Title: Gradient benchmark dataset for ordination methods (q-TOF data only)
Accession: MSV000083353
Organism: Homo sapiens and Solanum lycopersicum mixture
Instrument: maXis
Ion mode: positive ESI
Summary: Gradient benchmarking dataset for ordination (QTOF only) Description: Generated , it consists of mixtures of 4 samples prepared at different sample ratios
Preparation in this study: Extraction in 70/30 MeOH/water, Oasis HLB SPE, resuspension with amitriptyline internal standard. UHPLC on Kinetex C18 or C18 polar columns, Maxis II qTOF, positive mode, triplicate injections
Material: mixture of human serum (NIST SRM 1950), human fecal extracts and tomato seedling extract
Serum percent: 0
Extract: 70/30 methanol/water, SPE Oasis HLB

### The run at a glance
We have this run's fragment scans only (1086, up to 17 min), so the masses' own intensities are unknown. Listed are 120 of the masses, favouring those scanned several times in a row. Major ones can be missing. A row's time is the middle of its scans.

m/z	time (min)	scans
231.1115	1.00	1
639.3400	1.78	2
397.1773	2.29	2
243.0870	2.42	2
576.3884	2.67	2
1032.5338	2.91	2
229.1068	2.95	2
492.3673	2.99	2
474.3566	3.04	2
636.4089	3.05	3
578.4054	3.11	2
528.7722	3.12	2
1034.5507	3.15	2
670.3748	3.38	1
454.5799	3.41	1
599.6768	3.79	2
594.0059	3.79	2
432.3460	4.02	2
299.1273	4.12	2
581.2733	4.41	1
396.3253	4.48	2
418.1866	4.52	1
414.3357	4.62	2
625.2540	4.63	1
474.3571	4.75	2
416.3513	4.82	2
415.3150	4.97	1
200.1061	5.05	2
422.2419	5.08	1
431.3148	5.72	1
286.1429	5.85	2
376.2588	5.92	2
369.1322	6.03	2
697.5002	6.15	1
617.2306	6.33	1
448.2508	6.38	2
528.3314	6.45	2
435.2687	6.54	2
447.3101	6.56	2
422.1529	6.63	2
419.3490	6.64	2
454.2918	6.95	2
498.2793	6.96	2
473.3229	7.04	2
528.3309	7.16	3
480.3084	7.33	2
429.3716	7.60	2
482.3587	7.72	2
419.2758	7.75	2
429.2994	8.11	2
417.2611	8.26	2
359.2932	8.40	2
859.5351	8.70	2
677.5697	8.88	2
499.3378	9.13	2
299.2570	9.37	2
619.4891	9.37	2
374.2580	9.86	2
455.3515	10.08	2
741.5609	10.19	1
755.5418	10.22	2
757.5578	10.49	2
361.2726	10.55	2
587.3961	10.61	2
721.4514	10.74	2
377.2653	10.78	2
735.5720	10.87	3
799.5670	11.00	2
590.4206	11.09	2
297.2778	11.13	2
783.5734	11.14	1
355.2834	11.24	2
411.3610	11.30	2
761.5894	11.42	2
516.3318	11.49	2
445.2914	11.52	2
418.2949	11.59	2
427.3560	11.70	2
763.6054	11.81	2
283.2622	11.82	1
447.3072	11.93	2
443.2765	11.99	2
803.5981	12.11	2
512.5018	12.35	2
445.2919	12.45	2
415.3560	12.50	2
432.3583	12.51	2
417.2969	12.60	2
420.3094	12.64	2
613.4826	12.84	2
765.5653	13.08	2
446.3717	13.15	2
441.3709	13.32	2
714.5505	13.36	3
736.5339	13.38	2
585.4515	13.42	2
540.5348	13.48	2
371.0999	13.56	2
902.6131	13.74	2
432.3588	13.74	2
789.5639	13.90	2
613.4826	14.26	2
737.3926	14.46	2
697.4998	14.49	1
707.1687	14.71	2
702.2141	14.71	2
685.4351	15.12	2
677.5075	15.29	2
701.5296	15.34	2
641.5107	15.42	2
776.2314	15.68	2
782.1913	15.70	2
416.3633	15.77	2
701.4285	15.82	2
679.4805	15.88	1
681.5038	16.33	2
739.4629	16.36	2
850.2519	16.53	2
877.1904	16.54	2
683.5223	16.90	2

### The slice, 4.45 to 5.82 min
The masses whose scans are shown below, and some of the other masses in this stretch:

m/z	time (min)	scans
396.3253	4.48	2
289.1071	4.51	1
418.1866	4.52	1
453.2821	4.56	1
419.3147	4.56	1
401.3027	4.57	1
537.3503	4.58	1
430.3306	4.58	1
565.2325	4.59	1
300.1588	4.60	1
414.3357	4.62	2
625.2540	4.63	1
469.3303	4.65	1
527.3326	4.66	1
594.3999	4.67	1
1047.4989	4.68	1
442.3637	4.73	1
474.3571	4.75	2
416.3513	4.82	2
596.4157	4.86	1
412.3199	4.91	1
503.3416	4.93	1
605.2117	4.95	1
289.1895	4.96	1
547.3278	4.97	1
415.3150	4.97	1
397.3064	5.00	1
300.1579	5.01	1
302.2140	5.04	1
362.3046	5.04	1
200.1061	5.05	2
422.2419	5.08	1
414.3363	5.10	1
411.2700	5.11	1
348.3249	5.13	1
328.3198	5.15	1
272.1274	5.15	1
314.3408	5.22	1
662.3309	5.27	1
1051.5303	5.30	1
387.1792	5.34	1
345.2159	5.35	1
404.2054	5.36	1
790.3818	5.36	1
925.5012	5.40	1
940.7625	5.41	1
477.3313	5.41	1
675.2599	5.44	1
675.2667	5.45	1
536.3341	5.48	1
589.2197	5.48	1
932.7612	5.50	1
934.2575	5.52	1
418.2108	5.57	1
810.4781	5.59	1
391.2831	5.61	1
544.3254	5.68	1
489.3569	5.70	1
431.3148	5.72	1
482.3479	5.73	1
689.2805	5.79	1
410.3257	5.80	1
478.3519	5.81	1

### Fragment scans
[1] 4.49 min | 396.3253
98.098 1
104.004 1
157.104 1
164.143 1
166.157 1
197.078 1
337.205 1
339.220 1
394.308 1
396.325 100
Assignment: Ion formula probably C27H42NO+. Possibly formed in the source.

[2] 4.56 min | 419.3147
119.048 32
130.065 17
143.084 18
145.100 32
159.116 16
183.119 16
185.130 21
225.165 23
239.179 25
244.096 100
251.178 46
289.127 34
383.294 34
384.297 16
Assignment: Neutral losses: 2 H2O to 383.294. Peaks explained: 383.294 C26H39O2+, 145.100 C11H13+, 119.048 C8H7O+. Ion formula probably C26H43O4+. Some main peaks are unassigned, so the spectrum may be mixed.

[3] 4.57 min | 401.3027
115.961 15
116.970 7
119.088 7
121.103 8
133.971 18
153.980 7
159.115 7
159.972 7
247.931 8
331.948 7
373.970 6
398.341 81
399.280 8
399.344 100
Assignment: Ion formula probably C26H41O3+. A better scan would help confirm this. Some main peaks are unassigned, so the spectrum may be mixed.

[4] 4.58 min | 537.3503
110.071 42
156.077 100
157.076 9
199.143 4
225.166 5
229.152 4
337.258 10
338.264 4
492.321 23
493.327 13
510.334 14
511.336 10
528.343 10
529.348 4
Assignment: Low-mass fragments fit 157.076 C10H9N2+, 110.071 C5H8N3+.

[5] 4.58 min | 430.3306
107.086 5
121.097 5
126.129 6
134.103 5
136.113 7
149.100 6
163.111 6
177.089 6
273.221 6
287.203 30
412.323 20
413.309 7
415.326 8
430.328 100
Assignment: Fragments: 273.221 C19H29O+, 163.111 C11H15O+, 107.086 C8H11+. Ion formula probably C27H44NO3+.

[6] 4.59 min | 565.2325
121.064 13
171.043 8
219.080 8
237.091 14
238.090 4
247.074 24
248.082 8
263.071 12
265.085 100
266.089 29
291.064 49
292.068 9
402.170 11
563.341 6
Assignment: [M+H]+ of C34H32N2O6; a weak lead is O=C(C=Cc1ccc2c(c1)C(C(=O)NCCc1ccc(O)cc1)C(c1ccc(O)cc1)O2)NCCc1ccc(O)cc1 or something close to it. Estimated probability 0.53.
Ranked candidates for C34H32N2O6 [M+H]+: O=C(C=Cc1ccc2c(c1)C(C(=O)NCCc1ccc(O)cc1)C(c1ccc(O)cc1)O2)NCCc1ccc(O)cc1: 49% | other: 51%

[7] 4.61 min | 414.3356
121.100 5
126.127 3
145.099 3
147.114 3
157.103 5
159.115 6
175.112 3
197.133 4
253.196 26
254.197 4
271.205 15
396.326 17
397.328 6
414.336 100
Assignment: Neutral losses: H2O to 396.326. Ion formula probably C27H44NO2+. Another ion of the same compound would help confirm this.

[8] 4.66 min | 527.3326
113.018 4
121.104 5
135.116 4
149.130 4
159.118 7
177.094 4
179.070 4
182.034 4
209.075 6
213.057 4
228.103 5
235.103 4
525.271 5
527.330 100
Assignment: Composition C30H48NaO6+; not identified further. A better scan would help confirm this.

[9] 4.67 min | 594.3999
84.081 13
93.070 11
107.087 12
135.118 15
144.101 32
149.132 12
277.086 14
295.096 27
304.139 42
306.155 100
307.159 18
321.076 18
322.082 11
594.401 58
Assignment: Low-mass fragments fit 149.132 C11H17+, 144.101 C7H14NO2+, 93.070 C7H9+, 84.081 C5H10N+.

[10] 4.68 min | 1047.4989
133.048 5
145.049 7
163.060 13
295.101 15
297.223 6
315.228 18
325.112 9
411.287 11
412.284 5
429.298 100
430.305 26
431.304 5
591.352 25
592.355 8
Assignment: C50H79O23+; most likely C50H78O23 as [M+H]+. No structure assigned. Estimated probability 0.93. Likely class: Steroids and steroid derivatives.

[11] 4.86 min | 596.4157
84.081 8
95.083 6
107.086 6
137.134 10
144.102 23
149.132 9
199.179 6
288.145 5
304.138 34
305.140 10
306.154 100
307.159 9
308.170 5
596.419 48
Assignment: Low-mass fragments fit 149.132 C11H17+, 144.102 C7H14NO2+, 107.086 C8H11+, 84.081 C5H10N+.

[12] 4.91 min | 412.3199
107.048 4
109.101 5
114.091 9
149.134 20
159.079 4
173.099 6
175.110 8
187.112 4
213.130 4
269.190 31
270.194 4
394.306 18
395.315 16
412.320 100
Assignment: Composition C27H42NO2+; not identified further. A better scan would help confirm this.

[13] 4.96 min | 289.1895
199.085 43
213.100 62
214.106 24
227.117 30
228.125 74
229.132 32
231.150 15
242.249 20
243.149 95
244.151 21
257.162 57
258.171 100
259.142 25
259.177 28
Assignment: Neutral losses: CH4O to 257.162, C2H6O to 243.149.

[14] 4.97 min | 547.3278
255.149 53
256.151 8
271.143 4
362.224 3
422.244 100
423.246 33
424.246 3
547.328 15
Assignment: Fragments: 422.244 C25H32N3O3+, 255.149 C16H19N2O+. C32H43N4O4+; most likely C32H42N4O4 as [M+H]+. No structure assigned. Estimated probability 0.80.

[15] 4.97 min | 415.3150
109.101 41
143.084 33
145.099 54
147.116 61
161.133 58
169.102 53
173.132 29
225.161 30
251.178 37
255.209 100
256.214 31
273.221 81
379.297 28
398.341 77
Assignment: Low-mass fragments fit 173.132 C13H17+, 161.133 C12H17+, 147.116 C11H15+, 109.101 C8H13+.

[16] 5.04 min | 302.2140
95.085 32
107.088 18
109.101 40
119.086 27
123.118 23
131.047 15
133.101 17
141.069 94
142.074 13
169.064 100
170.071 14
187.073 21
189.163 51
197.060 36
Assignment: Low-mass fragments fit 109.101 C8H13+, 95.085 C7H11+.

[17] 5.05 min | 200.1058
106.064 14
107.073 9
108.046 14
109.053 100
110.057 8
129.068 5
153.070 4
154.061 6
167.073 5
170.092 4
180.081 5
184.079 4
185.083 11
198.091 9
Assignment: Fragment formulas: 153.070 C12H9+, 106.064 C7H8N+. C13H14NO+; most likely C13H13NO as [M+H]+. No structure assigned. Estimated probability 0.96.

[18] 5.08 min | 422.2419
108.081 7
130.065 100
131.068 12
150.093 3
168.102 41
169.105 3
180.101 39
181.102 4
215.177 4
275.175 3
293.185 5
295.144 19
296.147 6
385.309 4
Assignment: Assigned product ions: 180.101 C10H14NO2+, 168.102 C9H14NO2+, 130.065 C9H8N+. C25H32N3O3+; most likely C25H31N3O3 as [M+H]+. No structure assigned. Estimated probability 0.87.

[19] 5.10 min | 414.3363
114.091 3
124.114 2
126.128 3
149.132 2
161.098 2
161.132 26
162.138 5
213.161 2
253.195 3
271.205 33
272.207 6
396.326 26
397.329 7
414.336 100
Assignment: Neutral losses: H2O to 396.326. Assigned ions: 396.326 C27H42NO+, 271.205 C19H27O+. [M+H]+ of C27H43NO2; best candidate, uncertain: Solasodine, CC1CCC2(NC1)OC1CC3C4CC=C5CC(O)CCC5(C)C4CCC3(C)C1C2C. Estimated probability 0.60.
Ranked candidates for C27H43NO2 [M+H]+: Solasodine, CC1CCC2(NC1)OC1CC3C4CC=C5CC(O)CCC5(C)C4CCC3(C)C1C2C: 60% | CC1CCC2(NC1)OC1CC3C4CCC5CCC=C(O)C5(C)C4CCC3(C)C1C2C: 6% | other: 34%

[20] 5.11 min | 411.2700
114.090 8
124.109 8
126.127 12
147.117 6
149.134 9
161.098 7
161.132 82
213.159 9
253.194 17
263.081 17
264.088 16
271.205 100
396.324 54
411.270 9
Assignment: Low-mass fragments fit 161.132 C12H17+, 147.117 C11H15+, 126.127 C8H16N+.

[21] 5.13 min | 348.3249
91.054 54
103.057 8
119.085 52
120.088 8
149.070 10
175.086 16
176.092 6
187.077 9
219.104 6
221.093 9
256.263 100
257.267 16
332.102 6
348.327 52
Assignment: Composition C23H42NO+; not identified further. Estimated probability 0.97.

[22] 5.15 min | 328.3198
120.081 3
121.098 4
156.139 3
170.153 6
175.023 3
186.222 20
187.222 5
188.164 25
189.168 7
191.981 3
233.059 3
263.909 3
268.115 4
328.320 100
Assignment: Composition C20H42NO2+; not identified further. A better scan would help confirm this. Estimated probability 0.97.

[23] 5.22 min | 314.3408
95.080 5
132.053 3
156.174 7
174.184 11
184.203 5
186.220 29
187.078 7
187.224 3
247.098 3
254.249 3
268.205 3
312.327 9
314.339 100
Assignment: Ion formula probably C20H44NO+. A better scan would help confirm this. Estimated probability 0.81.

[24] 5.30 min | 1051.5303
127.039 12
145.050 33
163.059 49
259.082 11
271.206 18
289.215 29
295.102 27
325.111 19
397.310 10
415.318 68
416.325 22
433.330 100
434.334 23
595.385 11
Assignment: Assigned product ions: 433.330 C27H45O4+, 415.318 C27H43O3+, 163.059 C6H11O5+. [M+H]+ of C50H82O23; a weak lead is Gitonin, CC1CCC2(OC1)OC1CC3C4CCC5CC(OC6OC(CO)C(OC7OC(CO)C(O)C(OC8OCC(O)C(O)C8O)C7OC7OC(CO)C(O)C(O)C7O)C(O)C6O)C(O)CC5(C)C4CCC3(C)C1C2C or something close to it. Estimated probability 0.52.
Ranked candidates for C50H82O23 [M+H]+: Gitonin, CC1CCC2(OC1)OC1CC3C4CCC5CC(OC6OC(CO)C(OC7OC(CO)C(O)C(OC8OCC(O)C(O)C8O)C7OC7OC(CO)C(O)C(O)C7O)C(O)C6O)C(O)CC5(C)C4CCC3(C)C1C2C: 12% | other: 88%

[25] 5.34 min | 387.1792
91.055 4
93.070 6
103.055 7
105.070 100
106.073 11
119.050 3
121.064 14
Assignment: Fragments: 121.064 C8H9O+, 105.070 C8H9+. [M+H]+ of C22H26O6; a weak lead is Cc1ccc(C2OC3COC(c4ccc(C)cc4)OC3C(C(O)CO)O2)cc1 or something close to it. Estimated probability 0.52.
Ranked candidates for C22H26O6 [M+H]+: Cc1ccc(C2OC3COC(c4ccc(C)cc4)OC3C(C(O)CO)O2)cc1: 33% | Cc1ccc(C2OCC(C3OC(c4ccc(C)cc4)OC3C(O)CO)O2)cc1: 5% | Cc1ccc(C2OCC(C(O)C(O)C3COC(c4ccc(C)cc4)O3)O2)cc1: 4% | other: 58%

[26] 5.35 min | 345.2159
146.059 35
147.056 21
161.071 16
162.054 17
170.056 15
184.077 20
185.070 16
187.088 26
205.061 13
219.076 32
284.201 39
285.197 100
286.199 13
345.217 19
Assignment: Assigned product ions: 284.201 C19H26NO+, 146.059 C9H8NO+. C20H29N2O3+; most likely C20H28N2O3 as [M+H]+. No structure assigned.

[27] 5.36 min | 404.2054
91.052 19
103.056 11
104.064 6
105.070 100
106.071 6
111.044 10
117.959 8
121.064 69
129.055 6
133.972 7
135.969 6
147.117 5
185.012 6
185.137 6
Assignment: Comes out with scan 25, and together they fit one molecule, C22H26O6, as [M+H]+ there and [M+NH4]+ here. The ion is then C22H30NO6+.

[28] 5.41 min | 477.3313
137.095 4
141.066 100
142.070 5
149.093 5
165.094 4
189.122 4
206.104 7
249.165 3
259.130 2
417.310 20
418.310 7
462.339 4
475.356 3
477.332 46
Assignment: Neutral losses: C2H4O2 to 417.310. Ion formula probably C27H45N2O5+. A better scan would help confirm this. Estimated probability 0.78.

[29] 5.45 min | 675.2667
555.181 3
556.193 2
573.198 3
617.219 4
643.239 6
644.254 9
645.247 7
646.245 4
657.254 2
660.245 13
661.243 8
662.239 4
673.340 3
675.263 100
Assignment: Neutral losses: CH4O to 643.239.

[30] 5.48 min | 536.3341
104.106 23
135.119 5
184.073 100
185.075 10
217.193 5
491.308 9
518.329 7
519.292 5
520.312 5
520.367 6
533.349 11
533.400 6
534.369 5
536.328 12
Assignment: C26H51NO8P+; most likely C26H50NO8P as [M+H]+. No structure assigned. A better scan would help confirm this. Estimated probability 0.77.

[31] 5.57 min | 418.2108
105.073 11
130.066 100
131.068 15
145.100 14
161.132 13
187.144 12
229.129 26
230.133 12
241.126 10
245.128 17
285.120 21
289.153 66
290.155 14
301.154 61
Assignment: C25H28N3O3+; most likely C25H27N3O3 as [M+H]+. No structure assigned. A better scan would help confirm this. Estimated probability 0.83.

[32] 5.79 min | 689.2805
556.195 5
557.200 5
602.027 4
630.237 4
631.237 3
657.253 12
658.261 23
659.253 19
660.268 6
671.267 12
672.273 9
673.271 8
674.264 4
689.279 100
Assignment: Ion C38H35F2N8O3+; neutral C38H34F2N8O3, RDBE 25; structure open.

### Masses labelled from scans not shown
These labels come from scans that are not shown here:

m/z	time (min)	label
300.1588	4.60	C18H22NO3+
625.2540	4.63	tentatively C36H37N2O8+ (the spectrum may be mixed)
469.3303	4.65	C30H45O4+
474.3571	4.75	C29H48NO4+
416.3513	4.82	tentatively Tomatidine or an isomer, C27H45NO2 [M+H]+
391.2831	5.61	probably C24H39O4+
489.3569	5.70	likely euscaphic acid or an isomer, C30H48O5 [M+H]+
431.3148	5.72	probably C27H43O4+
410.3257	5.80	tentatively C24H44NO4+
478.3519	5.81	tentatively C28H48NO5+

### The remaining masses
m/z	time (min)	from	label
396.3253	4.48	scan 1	tentatively C27H42NO+
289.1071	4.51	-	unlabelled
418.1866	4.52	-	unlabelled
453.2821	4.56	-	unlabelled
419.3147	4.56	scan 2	tentatively C26H43O4+ (the spectrum may be mixed)
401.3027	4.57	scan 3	tentatively C26H41O3+ (the spectrum may be mixed)
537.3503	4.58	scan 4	unlabelled
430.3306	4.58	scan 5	tentatively C27H44NO3+
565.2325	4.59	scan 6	tentatively O=C(C=Cc1ccc2c(c1)C(C(=O)NCCc1ccc(O)cc1)C(c1ccc(O)cc1)O2)NCCc1ccc(O)cc1 or an isomer, C34H32N2O6 [M+H]+
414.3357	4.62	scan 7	tentatively C27H44NO2+
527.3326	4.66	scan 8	probably C30H48NaO6+
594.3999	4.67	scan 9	unlabelled
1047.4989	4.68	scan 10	probably C50H78O23 [M+H]+
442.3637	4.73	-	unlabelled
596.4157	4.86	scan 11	unlabelled
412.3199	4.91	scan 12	probably C27H42NO2+
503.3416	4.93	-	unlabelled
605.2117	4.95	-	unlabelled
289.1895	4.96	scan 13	unlabelled
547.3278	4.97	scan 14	probably C32H42N4O4 [M+H]+
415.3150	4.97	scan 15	unlabelled
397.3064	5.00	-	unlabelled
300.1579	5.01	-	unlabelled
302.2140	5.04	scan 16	unlabelled
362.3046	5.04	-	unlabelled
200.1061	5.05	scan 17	probably C13H13NO [M+H]+
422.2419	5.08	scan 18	probably C25H31N3O3 [M+H]+
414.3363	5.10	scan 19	tentatively Solasodine, C27H43NO2 [M+H]+
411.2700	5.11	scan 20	unlabelled
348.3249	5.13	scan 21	C23H42NO+
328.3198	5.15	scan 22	probably C20H42NO2+
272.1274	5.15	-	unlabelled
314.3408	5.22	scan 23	tentatively C20H44NO+
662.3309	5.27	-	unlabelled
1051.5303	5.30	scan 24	tentatively Gitonin or an isomer, C50H82O23 [M+H]+
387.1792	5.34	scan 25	tentatively Cc1ccc(C2OC3COC(c4ccc(C)cc4)OC3C(C(O)CO)O2)cc1 or an isomer, C22H26O6 [M+H]+
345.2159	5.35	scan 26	probably C20H28N2O3 [M+H]+
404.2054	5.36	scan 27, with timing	probably [M+NH4]+ of the molecule that gives 387.1792 (C22H26O6)
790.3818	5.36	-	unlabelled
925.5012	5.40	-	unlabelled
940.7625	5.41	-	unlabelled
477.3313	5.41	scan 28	tentatively C27H45N2O5+
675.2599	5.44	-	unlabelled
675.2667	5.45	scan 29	unlabelled
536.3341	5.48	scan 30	probably C26H50NO8P [M+H]+
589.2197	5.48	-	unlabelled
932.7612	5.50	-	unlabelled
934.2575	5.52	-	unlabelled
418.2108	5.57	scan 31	probably C25H27N3O3 [M+H]+
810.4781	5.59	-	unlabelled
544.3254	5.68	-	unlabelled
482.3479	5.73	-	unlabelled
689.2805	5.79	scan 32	C38H35F2N8O3+

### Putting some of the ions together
- At 5.34 min, 2 masses probably come from one molecule, tentatively Cc1ccc(C2OC3COC(c4ccc(C)cc4)OC3C(C(O)CO)O2)cc1 or an isomer (C22H26O6): 387.1792 [M+H]+ and 404.2054 [M+NH4]+.